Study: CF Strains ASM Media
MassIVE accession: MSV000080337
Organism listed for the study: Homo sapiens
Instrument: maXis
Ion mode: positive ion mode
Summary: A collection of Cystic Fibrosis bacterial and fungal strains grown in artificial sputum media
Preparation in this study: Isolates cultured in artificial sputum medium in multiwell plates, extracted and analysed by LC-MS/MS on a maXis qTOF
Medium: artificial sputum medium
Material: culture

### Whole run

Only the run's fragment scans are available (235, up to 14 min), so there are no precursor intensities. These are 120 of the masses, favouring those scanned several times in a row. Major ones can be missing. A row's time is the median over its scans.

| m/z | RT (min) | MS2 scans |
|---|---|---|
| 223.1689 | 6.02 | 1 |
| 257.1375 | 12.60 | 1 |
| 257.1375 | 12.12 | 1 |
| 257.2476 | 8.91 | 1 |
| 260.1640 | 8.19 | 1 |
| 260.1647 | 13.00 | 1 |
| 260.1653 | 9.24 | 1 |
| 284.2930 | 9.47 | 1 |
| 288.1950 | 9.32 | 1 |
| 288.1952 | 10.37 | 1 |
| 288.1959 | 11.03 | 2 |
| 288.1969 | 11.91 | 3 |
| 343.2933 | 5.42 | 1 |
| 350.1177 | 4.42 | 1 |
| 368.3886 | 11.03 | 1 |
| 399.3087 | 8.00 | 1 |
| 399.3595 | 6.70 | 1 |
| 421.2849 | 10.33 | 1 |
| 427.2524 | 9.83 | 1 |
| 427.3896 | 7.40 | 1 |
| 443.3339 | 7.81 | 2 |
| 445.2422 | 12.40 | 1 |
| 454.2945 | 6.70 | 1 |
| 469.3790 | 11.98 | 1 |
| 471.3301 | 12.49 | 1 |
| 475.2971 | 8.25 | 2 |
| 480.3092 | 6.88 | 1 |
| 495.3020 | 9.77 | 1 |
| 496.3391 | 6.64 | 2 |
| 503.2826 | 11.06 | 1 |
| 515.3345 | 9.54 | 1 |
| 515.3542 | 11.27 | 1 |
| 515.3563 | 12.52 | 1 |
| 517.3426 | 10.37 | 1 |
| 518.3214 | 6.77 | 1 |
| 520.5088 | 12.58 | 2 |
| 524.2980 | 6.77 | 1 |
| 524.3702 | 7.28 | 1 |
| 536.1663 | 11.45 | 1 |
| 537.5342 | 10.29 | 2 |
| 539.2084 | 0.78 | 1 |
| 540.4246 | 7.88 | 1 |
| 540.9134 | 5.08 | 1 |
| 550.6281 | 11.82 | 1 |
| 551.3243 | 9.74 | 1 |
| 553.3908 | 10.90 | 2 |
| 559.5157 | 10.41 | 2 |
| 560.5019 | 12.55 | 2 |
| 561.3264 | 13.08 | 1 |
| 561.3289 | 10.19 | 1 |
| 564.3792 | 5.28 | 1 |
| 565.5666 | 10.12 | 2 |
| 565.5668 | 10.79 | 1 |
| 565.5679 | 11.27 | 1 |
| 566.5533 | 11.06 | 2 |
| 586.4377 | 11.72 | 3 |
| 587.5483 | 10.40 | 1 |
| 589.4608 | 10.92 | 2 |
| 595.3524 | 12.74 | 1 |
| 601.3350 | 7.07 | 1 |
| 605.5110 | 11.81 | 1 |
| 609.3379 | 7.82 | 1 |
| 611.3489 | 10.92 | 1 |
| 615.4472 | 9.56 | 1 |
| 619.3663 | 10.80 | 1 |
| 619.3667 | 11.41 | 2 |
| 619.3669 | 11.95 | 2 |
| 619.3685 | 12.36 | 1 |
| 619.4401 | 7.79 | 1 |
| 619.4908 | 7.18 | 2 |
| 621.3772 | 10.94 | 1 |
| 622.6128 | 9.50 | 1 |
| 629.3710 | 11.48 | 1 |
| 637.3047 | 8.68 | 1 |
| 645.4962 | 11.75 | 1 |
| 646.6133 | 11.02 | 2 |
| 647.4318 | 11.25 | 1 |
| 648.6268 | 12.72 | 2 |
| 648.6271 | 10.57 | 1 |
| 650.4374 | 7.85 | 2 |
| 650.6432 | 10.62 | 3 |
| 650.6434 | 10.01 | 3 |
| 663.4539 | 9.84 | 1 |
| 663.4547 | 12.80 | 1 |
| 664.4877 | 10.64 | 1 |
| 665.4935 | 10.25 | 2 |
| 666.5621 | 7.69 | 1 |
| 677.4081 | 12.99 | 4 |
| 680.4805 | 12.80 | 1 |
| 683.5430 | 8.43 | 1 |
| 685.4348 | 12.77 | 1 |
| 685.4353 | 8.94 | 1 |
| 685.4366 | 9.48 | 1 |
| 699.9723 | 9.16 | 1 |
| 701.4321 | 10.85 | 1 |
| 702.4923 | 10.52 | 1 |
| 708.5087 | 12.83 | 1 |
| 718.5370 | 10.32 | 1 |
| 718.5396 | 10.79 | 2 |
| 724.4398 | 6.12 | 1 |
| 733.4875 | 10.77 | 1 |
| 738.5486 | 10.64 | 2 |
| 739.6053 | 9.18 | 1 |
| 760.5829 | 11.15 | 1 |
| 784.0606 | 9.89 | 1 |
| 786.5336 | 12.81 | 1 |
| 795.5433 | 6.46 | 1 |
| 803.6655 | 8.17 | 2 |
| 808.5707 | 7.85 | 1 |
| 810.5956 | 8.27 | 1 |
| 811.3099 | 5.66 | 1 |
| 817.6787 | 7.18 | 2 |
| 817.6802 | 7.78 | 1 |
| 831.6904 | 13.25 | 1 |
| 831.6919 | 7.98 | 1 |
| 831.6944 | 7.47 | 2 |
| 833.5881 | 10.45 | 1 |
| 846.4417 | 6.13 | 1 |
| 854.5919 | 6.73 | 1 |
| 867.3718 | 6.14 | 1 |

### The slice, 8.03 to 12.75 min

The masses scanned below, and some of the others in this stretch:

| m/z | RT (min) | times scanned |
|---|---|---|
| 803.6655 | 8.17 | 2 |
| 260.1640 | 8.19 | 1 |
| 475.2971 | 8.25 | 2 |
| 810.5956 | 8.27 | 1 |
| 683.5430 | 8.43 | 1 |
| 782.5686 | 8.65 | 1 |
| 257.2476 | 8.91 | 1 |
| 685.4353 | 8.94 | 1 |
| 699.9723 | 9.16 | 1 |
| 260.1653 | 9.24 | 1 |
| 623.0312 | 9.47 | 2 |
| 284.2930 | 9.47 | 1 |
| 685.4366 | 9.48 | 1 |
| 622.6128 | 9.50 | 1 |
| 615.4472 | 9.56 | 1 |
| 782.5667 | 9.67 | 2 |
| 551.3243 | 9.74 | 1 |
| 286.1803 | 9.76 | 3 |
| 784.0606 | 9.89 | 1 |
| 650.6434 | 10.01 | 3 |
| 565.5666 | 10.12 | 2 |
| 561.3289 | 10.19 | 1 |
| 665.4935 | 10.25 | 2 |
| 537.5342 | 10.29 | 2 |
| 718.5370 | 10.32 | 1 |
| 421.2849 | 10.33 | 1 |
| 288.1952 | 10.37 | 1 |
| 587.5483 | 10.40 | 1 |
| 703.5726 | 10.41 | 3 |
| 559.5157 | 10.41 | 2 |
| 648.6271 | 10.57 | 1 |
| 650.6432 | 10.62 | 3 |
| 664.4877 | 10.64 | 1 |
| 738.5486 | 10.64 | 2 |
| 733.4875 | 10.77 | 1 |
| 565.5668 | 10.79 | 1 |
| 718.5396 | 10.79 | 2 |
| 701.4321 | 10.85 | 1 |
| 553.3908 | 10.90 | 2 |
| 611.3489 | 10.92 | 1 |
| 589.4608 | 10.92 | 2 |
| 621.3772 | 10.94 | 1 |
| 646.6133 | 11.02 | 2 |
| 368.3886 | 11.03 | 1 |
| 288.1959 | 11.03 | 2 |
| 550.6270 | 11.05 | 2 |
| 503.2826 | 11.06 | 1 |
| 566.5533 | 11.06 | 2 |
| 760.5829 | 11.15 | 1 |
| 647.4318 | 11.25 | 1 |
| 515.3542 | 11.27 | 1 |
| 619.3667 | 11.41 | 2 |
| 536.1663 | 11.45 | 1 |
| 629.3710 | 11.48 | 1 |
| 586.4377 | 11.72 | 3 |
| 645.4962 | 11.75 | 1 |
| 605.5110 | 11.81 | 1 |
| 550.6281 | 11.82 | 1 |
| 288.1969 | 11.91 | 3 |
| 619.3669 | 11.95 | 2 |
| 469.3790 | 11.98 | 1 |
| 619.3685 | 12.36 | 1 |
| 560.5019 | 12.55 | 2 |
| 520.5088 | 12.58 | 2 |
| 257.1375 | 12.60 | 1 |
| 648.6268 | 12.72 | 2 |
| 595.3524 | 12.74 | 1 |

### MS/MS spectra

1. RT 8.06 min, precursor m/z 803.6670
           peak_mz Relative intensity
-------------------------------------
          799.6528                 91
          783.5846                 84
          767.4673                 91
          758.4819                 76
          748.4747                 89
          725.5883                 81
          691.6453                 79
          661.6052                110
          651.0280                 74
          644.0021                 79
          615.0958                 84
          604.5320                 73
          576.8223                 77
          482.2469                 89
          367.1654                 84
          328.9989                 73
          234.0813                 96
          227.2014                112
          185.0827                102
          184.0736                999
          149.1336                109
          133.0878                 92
Ion formula probably C45H92N2O7P+.
Assigned peaks: 149.1336 = C11H17+; 184.0736 = C5H15NO4P+; 227.2014 = C14H27O2+; 691.6453 = C40H88N2O4P+; 725.5883 = C43H82O6P+

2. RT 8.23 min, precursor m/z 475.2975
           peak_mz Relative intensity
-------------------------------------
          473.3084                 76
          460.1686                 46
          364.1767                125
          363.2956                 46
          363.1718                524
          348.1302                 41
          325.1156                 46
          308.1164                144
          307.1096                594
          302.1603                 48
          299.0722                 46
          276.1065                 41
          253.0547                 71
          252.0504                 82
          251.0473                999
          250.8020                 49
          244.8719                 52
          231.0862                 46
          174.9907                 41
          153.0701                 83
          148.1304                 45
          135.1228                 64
Ion formula probably C28H44O4P+. This scan alone may not settle the call. Confidence 0.81.
Assigned peaks: 153.0701 = C12H9+; 307.1096 = C16H20O4P+; 363.1718 = C20H28O4P+
Ranked candidates for C28H43O4P [M+H]+: 0.15 CC(C)(C)CC(C)(C)c1ccc(OP(=O)(O)Oc2ccc(C(C)(C)CC(C)(C)C)cc2)cc1; 0.10 bis(4-tert-butylphenyl) 2-ethylhexyl phosphate, CCCCC(CC)COP(=O)(Oc1ccc(C(C)(C)C)cc1)Oc1ccc(C(C)(C)C)cc1; 0.07 bis(2,4-ditert-butylphenyl) hydrogen phosphate, CC(C)(C)c1ccc(OP(=O)(O)Oc2ccc(C(C)(C)C)cc2C(C)(C)C)c(C(C)(C)C)c1; 0.03 bis(4-octylphenyl) hydrogen phosphate, CCCCCCCCc1ccc(OP(=O)(O)Oc2ccc(CCCCCCCC)cc2)cc1; 0.65 something else

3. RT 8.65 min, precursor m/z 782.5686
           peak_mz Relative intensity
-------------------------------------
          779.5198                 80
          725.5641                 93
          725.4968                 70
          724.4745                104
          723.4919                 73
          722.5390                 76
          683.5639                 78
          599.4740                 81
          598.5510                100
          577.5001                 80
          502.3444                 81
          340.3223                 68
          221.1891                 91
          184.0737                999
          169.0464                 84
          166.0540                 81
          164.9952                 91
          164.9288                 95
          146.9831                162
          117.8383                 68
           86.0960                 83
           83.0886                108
C44H81NO8P+; most likely C44H80NO8P as [M+H]+. No structure assigned. Confidence 0.90.
Assigned peaks: 86.0960 = C5H12N+; 146.9831 = C4H4O4P+; 164.9952 = C4H6O5P+; 184.0737 = C5H15NO4P+; 221.1891 = C15H25O+; 340.3223 = C21H42NO2+; 683.5639 = C44H75O5+; 723.4919 = C41H72O8P+

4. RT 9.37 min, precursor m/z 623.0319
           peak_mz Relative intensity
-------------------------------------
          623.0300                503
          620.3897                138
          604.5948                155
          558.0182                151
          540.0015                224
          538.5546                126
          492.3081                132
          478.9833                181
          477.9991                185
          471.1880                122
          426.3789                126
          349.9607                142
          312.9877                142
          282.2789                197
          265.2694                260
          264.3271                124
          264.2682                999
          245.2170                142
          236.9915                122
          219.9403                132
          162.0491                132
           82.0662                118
Fragments with one fitting formula: 82.0662 C5H8N+.

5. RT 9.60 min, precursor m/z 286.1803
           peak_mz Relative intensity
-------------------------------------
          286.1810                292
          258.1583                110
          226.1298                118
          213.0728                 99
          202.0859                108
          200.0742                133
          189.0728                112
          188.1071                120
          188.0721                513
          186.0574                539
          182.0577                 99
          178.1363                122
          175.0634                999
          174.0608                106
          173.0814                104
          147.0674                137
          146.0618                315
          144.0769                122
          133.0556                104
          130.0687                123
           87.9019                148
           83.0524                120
C18H24NO2+; most likely C18H23NO2 as [M+H]+. No structure assigned.

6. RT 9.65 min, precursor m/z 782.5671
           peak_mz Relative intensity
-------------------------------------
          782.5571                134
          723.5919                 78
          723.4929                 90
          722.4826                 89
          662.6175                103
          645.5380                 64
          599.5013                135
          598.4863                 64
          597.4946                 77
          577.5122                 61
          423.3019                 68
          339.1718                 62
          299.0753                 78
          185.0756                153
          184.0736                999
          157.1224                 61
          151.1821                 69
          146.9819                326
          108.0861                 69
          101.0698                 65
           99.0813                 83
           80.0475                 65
A weak lead: PC 36:4, C44H80NO8P, [M+H]+. Confidence 0.65.
Assigned peaks: 99.0813 = C6H11O+; 157.1224 = C9H17O2+; 184.0736 = C5H15NO4P+; 598.4863 = C38H64NO4+; 599.5013 = C39H67O4+; 645.5380 = C41H74O3P+; 723.4929 = C41H72O8P+

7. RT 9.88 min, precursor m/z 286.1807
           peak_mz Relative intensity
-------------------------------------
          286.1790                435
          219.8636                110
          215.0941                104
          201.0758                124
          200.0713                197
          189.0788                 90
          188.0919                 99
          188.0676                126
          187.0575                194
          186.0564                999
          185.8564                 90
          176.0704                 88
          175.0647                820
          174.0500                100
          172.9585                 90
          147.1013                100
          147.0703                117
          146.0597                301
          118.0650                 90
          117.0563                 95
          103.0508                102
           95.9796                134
C18H24NO2+; most likely C18H23NO2 as [M+H]+. No structure assigned.

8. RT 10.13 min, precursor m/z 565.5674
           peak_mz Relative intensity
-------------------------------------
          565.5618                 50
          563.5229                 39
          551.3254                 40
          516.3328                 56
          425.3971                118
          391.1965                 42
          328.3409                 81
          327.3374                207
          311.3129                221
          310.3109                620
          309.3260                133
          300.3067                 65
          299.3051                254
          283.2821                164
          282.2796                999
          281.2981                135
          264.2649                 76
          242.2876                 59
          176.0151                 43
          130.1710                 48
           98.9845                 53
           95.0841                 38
[M+H]+ of C36H72N2O2; a weak lead is N-[2-(hexadecanoylamino)ethyl]octadecanamide, CCCCCCCCCCCCCCCCCC(=O)NCCNC(=O)CCCCCCCCCCCCCCC or something close to it. This scan alone may not settle the call. Confidence 0.69.
Assigned peaks: 282.2796 = C18H36NO+; 299.3051 = C18H39N2O+; 309.3260 = C20H41N2+; 310.3109 = C20H40NO+; 327.3374 = C20H43N2O+; 565.5618 = C36H73N2O2+ precursor

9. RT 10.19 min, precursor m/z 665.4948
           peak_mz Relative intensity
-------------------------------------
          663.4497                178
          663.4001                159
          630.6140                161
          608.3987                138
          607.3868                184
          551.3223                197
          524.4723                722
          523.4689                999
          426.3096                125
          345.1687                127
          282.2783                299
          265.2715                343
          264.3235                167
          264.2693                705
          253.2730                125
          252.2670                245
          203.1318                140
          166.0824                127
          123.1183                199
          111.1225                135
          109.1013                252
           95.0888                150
Precursor loses C2H8NO4P to 524.4723. Fragments with one fitting formula: 109.1013 C8H13+.

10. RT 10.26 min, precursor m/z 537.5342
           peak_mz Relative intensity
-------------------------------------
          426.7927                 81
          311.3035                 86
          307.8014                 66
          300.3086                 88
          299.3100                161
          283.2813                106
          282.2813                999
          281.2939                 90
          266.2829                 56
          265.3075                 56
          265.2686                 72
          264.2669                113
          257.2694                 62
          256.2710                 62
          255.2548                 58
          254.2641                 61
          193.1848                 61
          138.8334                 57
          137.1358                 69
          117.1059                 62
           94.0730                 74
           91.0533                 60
Ion formula probably C34H69N2O2+. Confidence 0.57.
Assigned peaks: 91.0533 = C7H7+; 264.2669 = C18H34N+; 266.2829 = C18H36N+; 281.2939 = C18H37N2+; 282.2813 = C18H36NO+; 311.3035 = C19H39N2O+
Ranked candidates for C34H68N2O2 [M+H]+: 0.22 N-[2-(hexadecanoylamino)ethyl]hexadecanamide, CCCCCCCCCCCCCCCC(=O)NCCNC(=O)CCCCCCCCCCCCCCC; 0.04 2-hexyl-N-[2-(2-hexyldecanoylamino)ethyl]decanamide, CCCCCCCCC(CCCCCC)C(=O)NCCNC(=O)C(CCCCCC)CCCCCCCC; 0.74 something else

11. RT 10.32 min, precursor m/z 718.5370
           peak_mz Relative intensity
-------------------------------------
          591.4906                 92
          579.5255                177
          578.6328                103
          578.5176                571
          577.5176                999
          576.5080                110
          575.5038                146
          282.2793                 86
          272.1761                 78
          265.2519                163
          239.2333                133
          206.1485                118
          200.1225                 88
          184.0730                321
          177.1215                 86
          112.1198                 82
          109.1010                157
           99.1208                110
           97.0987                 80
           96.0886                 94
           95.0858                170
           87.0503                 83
Ion formula C39H77NO8P+; adduct and structure open. Confidence 1.00. Class: Glycerophospholipids.
Assigned peaks: 95.0858 = C7H11+; 109.1010 = C8H13+; 184.0730 = C5H15NO4P+; 265.2519 = C18H33O+; 282.2793 = C18H36NO+; 575.5038 = C37H67O4+; 576.5080 = C33H71NO4P+; 577.5176 = C37H69O4+; 578.5176 = C36H68NO4+; 591.4906 = C37H68O3P+

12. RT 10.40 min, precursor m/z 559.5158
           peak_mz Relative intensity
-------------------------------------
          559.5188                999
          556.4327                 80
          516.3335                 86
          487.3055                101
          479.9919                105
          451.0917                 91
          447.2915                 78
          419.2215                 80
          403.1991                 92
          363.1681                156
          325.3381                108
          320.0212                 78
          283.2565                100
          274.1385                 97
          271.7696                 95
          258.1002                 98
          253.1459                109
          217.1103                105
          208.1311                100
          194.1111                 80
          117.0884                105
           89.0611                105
Ion formula probably C34H68N2NaO2+. Another ion of the same compound would help confirm this.

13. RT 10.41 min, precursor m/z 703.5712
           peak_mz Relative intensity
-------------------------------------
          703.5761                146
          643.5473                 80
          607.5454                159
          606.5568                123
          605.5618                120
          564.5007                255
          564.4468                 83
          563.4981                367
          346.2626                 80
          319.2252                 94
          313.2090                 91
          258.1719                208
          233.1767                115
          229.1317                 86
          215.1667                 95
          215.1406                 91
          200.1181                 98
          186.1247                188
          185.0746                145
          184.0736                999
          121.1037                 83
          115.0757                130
sphingomyelin; SM 34:1;O2; C39H79N2O6P; [M+H]+.
Assigned peaks: 115.0757 = C6H11O2+; 184.0736 = C5H15NO4P+; 215.1406 = C10H19N2O3+; 606.5568 = C35H77NO4P+; 643.5473 = C38H76O5P+; 703.5761 = C39H80N2O6P+ precursor

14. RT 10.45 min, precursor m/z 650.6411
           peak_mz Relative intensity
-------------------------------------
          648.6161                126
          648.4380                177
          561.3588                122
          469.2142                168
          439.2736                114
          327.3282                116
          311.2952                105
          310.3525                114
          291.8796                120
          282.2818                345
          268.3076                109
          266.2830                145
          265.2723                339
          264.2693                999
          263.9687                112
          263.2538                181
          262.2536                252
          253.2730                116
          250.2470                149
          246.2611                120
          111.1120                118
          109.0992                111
The fragments point to ceramide: Cer 18:1;O2/24:0, C42H83NO3, [M+H]+. Double-bond positions are not determined.
Assigned peaks: 262.2536 = C18H32N+; 264.2693 = C18H34N+; 266.2830 = C18H36N+; 311.2952 = C20H39O2+; 327.3282 = C21H43O2+

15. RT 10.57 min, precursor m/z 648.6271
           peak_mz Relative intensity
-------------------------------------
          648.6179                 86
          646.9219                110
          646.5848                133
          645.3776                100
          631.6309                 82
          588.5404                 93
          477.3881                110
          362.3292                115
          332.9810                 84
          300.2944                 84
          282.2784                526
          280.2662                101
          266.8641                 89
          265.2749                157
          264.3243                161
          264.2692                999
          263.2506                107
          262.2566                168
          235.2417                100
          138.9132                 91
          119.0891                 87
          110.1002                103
Lipid: Cer 18:1;O2/24:1 (C42H81NO3, [M+H]+). Double-bond positions are not determined.
Assigned peaks: 235.2417 = C17H31+; 264.2692 = C18H34N+; 282.2784 = C18H36NO+

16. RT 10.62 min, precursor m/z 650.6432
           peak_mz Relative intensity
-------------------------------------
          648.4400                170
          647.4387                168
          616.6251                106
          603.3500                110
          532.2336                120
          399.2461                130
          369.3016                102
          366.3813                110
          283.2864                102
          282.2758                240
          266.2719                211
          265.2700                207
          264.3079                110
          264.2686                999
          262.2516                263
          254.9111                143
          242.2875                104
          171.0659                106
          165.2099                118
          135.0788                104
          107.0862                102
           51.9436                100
Probably Cer 42:1;O2, C42H83NO3, as [M+H]+. Some main peaks are unassigned, so the spectrum may be mixed.

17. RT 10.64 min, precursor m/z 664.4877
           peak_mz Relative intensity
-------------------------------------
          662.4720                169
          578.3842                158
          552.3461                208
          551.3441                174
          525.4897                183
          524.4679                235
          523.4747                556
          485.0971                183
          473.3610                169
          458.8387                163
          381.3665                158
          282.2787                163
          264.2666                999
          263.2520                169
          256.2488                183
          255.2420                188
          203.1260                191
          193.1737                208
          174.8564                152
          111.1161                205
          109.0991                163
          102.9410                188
Level 3: PE 30:0 | C35H70NO8P | [M+H]+.
Assigned peaks: 111.1161 = C8H15+; 264.2666 = C18H34N+; 282.2787 = C18H36NO+; 523.4747 = C33H63O4+; 524.4679 = C32H62NO4+; 525.4897 = C33H65O4+; 578.3842 = C29H57NO8P+

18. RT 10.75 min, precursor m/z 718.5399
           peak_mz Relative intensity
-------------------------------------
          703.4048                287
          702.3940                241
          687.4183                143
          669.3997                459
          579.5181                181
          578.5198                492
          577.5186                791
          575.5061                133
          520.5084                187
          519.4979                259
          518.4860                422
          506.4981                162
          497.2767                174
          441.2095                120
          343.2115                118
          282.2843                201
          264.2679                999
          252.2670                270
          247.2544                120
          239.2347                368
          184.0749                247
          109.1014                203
Ion formula probably C39H77NO8P+. Confidence 0.81. Class: Glycerophospholipids.
Assigned peaks: 109.1014 = C8H13+; 252.2670 = C17H34N+; 264.2679 = C18H34N+; 520.5084 = C34H66NO2+; 575.5061 = C37H67O4+; 577.5186 = C37H69O4+

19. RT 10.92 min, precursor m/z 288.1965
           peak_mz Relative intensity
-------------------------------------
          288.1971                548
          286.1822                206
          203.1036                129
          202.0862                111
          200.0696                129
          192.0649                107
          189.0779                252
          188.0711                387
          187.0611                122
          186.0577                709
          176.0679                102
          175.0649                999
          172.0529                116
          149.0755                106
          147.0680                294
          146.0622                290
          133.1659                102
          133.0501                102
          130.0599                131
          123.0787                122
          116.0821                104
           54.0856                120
Ion formula C18H26NO2+; adduct and structure open. Some main peaks are unassigned, so the spectrum may be mixed.

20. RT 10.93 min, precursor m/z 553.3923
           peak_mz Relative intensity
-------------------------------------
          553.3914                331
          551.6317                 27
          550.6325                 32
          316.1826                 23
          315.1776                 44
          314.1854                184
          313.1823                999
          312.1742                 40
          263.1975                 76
C30H58NaO5S+; most likely C30H58O5S as [M+Na]+. No structure assigned. Confidence 0.71.
Assigned peaks: 263.1975 = C15H28NaO2+; 553.3914 = C30H58NaO5S+ precursor
Ranked candidates for C30H58O5S [M+Na]+: 0.37 Didodecyl 3,3'-sulphinylbispropionate, CCCCCCCCCCCCOC(=O)CC[S+]([O-])CCC(=O)OCCCCCCCCCCCC; 0.63 something else

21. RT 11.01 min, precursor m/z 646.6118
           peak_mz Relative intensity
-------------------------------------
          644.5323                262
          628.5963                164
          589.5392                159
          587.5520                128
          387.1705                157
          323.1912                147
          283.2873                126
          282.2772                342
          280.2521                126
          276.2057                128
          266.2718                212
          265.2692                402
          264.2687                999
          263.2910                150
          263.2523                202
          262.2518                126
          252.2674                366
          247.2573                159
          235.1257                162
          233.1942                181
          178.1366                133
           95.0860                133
Lipid: Cer 18:1;O2/24:2 (C42H79NO3, [M+H]+).
Assigned peaks: 95.0860 = C7H11+; 252.2674 = C17H34N+; 262.2518 = C18H32N+; 264.2687 = C18H34N+; 282.2772 = C18H36NO+

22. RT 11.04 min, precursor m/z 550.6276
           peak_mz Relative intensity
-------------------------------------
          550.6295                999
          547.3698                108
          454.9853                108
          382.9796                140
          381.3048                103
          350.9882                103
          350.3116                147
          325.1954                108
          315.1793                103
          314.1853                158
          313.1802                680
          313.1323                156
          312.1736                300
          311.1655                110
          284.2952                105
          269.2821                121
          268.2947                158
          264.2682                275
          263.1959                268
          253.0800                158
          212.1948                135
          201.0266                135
Ion formula probably C38H80N+. This scan alone may not settle the call. Some main peaks are unassigned, so the spectrum may be mixed.

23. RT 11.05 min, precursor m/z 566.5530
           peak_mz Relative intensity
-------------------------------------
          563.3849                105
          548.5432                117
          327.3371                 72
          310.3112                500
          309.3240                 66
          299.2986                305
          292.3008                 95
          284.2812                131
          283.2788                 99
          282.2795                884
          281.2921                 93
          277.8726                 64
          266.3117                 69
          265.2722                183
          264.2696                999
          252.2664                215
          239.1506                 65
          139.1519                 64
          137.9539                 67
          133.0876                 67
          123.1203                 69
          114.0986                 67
ceramide; Cer 18:1;O2/18:0; C36H71NO3; [M+H]+.
Assigned peaks: 264.2696 = C18H34N+; 282.2795 = C18H36NO+; 292.3008 = C20H38N+; 310.3112 = C20H40NO+; 548.5432 = C36H70NO2+

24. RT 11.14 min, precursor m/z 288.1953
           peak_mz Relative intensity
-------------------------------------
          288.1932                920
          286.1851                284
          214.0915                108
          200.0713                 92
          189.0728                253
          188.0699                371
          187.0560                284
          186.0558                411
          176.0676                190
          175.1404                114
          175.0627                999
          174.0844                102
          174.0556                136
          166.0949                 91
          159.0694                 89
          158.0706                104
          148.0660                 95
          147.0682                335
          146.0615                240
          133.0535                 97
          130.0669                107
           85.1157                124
Ion formula C18H26NO2+; adduct and structure open. Confidence 0.97. Class: Quinolines and derivatives.
Assigned peaks: 146.0615 = C9H8NO+; 174.0556 = C10H8NO2+; 188.0699 = C11H10NO2+; 288.1932 = C18H26NO2+ precursor

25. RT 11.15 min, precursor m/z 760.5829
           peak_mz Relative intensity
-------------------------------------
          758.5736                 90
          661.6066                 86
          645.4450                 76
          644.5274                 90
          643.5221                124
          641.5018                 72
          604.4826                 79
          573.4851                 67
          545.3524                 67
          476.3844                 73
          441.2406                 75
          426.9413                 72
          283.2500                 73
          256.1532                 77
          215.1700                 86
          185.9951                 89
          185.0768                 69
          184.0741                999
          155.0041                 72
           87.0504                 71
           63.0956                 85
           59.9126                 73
Lipid: PC 34:1 (C42H82NO8P, [M+H]+).
Assigned peaks: 184.0741 = C5H15NO4P+; 185.9951 = C6H5NO4P+; 256.1532 = C13H22NO4+; 476.3844 = C26H55NO4P+; 643.5221 = C41H72O3P+; 644.5274 = C40H70NO5+; 645.4450 = C35H66O8P+

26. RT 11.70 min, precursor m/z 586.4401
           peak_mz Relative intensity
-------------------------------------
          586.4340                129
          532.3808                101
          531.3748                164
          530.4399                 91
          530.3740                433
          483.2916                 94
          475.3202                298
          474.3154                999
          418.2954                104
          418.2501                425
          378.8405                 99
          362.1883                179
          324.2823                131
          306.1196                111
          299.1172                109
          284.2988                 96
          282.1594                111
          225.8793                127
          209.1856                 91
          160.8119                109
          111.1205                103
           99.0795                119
C36H61NO3P+; most likely C36H60NO3P as [M+H]+. No structure assigned. This scan alone may not settle the call. Confidence 0.77.
Assigned peaks: 362.1883 = C20H29NO3P+; 418.2501 = C24H37NO3P+; 474.3154 = C28H45NO3P+; 530.3740 = C32H53NO3P+; 586.4340 = C36H61NO3P+ precursor
Ranked candidates for C36H60NO3P [M+H]+: 0.09 CCCCN(CCCC)P(=O)(Oc1ccc(C(C)(C)C)cc1C(C)(C)C)Oc1ccc(C(C)(C)C)cc1C(C)(C)C (in silico); 0.03 CC(C)(C)c1cc(C(C)(C)C)c(OP(N)(=O)Oc2c(C(C)(C)C)cc(C(C)(C)C)cc2C(C)(C)C)c(C(C)(C)C)c1 (in silico); 0.88 something else

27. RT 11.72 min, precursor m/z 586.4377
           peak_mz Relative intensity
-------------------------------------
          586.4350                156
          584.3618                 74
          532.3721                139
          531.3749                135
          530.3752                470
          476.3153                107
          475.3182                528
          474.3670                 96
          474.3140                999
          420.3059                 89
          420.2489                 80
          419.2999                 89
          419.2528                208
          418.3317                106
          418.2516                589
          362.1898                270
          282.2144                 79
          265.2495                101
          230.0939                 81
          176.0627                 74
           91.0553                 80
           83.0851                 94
Ion formula probably C38H56N3O2+. Confidence 0.57.
Assigned peaks: 83.0851 = C6H11+; 91.0553 = C7H7+; 230.0939 = C12H12N3O2+; 418.2516 = C26H32N3O2+; 474.3140 = C30H40N3O2+; 530.3752 = C34H48N3O2+; 586.4350 = C38H56N3O2+ precursor

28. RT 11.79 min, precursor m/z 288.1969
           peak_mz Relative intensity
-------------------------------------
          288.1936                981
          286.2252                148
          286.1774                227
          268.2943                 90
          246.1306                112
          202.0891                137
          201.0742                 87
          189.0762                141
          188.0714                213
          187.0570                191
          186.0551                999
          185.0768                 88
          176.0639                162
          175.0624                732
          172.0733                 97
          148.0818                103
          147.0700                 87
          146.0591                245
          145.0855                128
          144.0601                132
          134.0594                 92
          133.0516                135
Ion formula C18H26NO2+; adduct and structure open. This scan alone may not settle the call.

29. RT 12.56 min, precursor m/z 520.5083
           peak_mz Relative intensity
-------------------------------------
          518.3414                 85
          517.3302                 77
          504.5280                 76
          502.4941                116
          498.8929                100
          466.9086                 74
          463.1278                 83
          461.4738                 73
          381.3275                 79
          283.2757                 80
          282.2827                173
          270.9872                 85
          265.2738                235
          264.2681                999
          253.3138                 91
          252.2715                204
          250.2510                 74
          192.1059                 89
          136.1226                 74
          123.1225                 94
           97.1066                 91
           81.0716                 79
Level 3: Cer 18:1;O2/16:0 | C34H67NO3 | [M+H-H2O]+. Double-bond positions are not determined.
Assigned peaks: 250.2510 = C17H32N+; 264.2681 = C18H34N+; 461.4738 = C32H61O+; 502.4941 = C34H64NO+

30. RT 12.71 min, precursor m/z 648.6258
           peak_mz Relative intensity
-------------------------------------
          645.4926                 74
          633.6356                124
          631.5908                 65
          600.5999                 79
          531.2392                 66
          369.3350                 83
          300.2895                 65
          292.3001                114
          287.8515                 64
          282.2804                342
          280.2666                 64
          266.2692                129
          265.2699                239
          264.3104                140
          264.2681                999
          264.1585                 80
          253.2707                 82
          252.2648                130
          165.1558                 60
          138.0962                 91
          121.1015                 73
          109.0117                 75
Level 3: Cer 18:1;O2/24:1 | C42H81NO3 | [M+H]+.
Assigned peaks: 121.1015 = C9H13+; 264.2681 = C18H34N+; 282.2804 = C18H36NO+; 292.3001 = C20H38N+; 300.2895 = C18H38NO2+; 369.3350 = C23H45O3+

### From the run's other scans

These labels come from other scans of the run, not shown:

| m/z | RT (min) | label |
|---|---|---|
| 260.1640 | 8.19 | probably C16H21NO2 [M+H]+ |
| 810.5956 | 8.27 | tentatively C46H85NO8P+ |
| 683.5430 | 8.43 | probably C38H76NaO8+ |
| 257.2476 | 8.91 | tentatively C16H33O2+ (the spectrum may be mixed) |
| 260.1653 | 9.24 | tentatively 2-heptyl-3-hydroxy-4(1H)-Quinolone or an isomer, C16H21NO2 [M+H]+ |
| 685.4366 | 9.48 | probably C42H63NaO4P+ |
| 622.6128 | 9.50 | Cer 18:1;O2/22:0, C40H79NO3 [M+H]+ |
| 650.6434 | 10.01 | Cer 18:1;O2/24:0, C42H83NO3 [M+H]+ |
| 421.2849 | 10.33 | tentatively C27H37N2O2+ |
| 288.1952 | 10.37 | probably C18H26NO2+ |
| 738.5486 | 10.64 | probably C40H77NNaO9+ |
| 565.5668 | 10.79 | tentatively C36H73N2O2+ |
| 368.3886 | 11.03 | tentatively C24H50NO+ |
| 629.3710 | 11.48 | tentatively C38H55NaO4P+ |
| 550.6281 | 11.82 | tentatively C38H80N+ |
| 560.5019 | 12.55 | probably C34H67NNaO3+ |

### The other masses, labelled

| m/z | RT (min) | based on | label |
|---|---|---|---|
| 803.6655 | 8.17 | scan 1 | tentatively C45H92N2O7P+ |
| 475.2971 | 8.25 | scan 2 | tentatively C28H44O4P+ |
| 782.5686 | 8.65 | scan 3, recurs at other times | probably C44H80NO8P [M+H]+ (perhaps background, or a peak's tail) |
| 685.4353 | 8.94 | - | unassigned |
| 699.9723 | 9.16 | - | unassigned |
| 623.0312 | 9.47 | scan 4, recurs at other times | unassigned (perhaps background, or a peak's tail) |
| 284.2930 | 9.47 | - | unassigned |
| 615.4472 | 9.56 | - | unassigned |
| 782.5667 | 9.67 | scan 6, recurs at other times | tentatively PC 36:4, C44H80NO8P [M+H]+ (perhaps background, or a peak's tail) |
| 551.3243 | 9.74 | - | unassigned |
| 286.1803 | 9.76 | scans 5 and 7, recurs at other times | probably C18H23NO2 [M+H]+ (perhaps background, or a peak's tail) |
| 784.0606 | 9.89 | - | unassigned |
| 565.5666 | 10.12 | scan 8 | tentatively N-[2-(hexadecanoylamino)ethyl]octadecanamide or an isomer, C36H72N2O2 [M+H]+, usually a lab contaminant |
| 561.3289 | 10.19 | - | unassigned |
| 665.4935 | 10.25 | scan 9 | unassigned |
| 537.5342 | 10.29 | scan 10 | tentatively C34H69N2O2+ |
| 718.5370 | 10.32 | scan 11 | C39H77NO8P+ |
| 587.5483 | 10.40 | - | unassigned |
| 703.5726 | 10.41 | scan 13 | SM 34:1;O2, C39H79N2O6P [M+H]+ |
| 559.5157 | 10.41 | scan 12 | tentatively C34H68N2NaO2+ |
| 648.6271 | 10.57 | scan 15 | Cer 18:1;O2/24:1, C42H81NO3 [M+H]+ |
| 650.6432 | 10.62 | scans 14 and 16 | Cer 18:1;O2/24:0, C42H83NO3 [M+H]+ |
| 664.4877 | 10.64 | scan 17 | PE 30:0, C35H70NO8P [M+H]+ |
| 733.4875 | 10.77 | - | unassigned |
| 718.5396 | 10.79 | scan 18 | tentatively C39H77NO8P+ |
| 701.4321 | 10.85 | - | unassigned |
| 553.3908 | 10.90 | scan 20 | probably C30H58O5S [M+Na]+ |
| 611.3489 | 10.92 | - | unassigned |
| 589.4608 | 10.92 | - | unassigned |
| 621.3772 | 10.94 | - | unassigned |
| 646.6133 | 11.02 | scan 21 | Cer 18:1;O2/24:2, C42H79NO3 [M+H]+ |
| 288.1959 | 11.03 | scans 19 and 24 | probably C18H26NO2+ (the spectrum may be mixed) |
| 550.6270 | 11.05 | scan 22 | tentatively C38H80N+ (the spectrum may be mixed) |
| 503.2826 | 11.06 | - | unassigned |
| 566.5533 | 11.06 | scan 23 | Cer 18:1;O2/18:0, C36H71NO3 [M+H]+ |
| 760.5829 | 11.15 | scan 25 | PC 34:1, C42H82NO8P [M+H]+ |
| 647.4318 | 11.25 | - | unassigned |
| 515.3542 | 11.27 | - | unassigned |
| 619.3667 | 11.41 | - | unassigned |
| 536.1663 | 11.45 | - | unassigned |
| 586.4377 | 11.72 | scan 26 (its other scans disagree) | probably C36H60NO3P [M+H]+ |
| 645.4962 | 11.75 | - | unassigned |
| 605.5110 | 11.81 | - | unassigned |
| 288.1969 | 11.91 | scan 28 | probably C18H26NO2+ |
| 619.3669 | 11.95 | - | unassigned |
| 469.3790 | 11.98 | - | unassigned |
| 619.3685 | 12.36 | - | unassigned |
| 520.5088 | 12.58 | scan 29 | Cer 18:1;O2/16:0, C34H67NO3 [M+H-H2O]+ |
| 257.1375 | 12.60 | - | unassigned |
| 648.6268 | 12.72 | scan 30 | Cer 18:1;O2/24:1, C42H81NO3 [M+H]+ |
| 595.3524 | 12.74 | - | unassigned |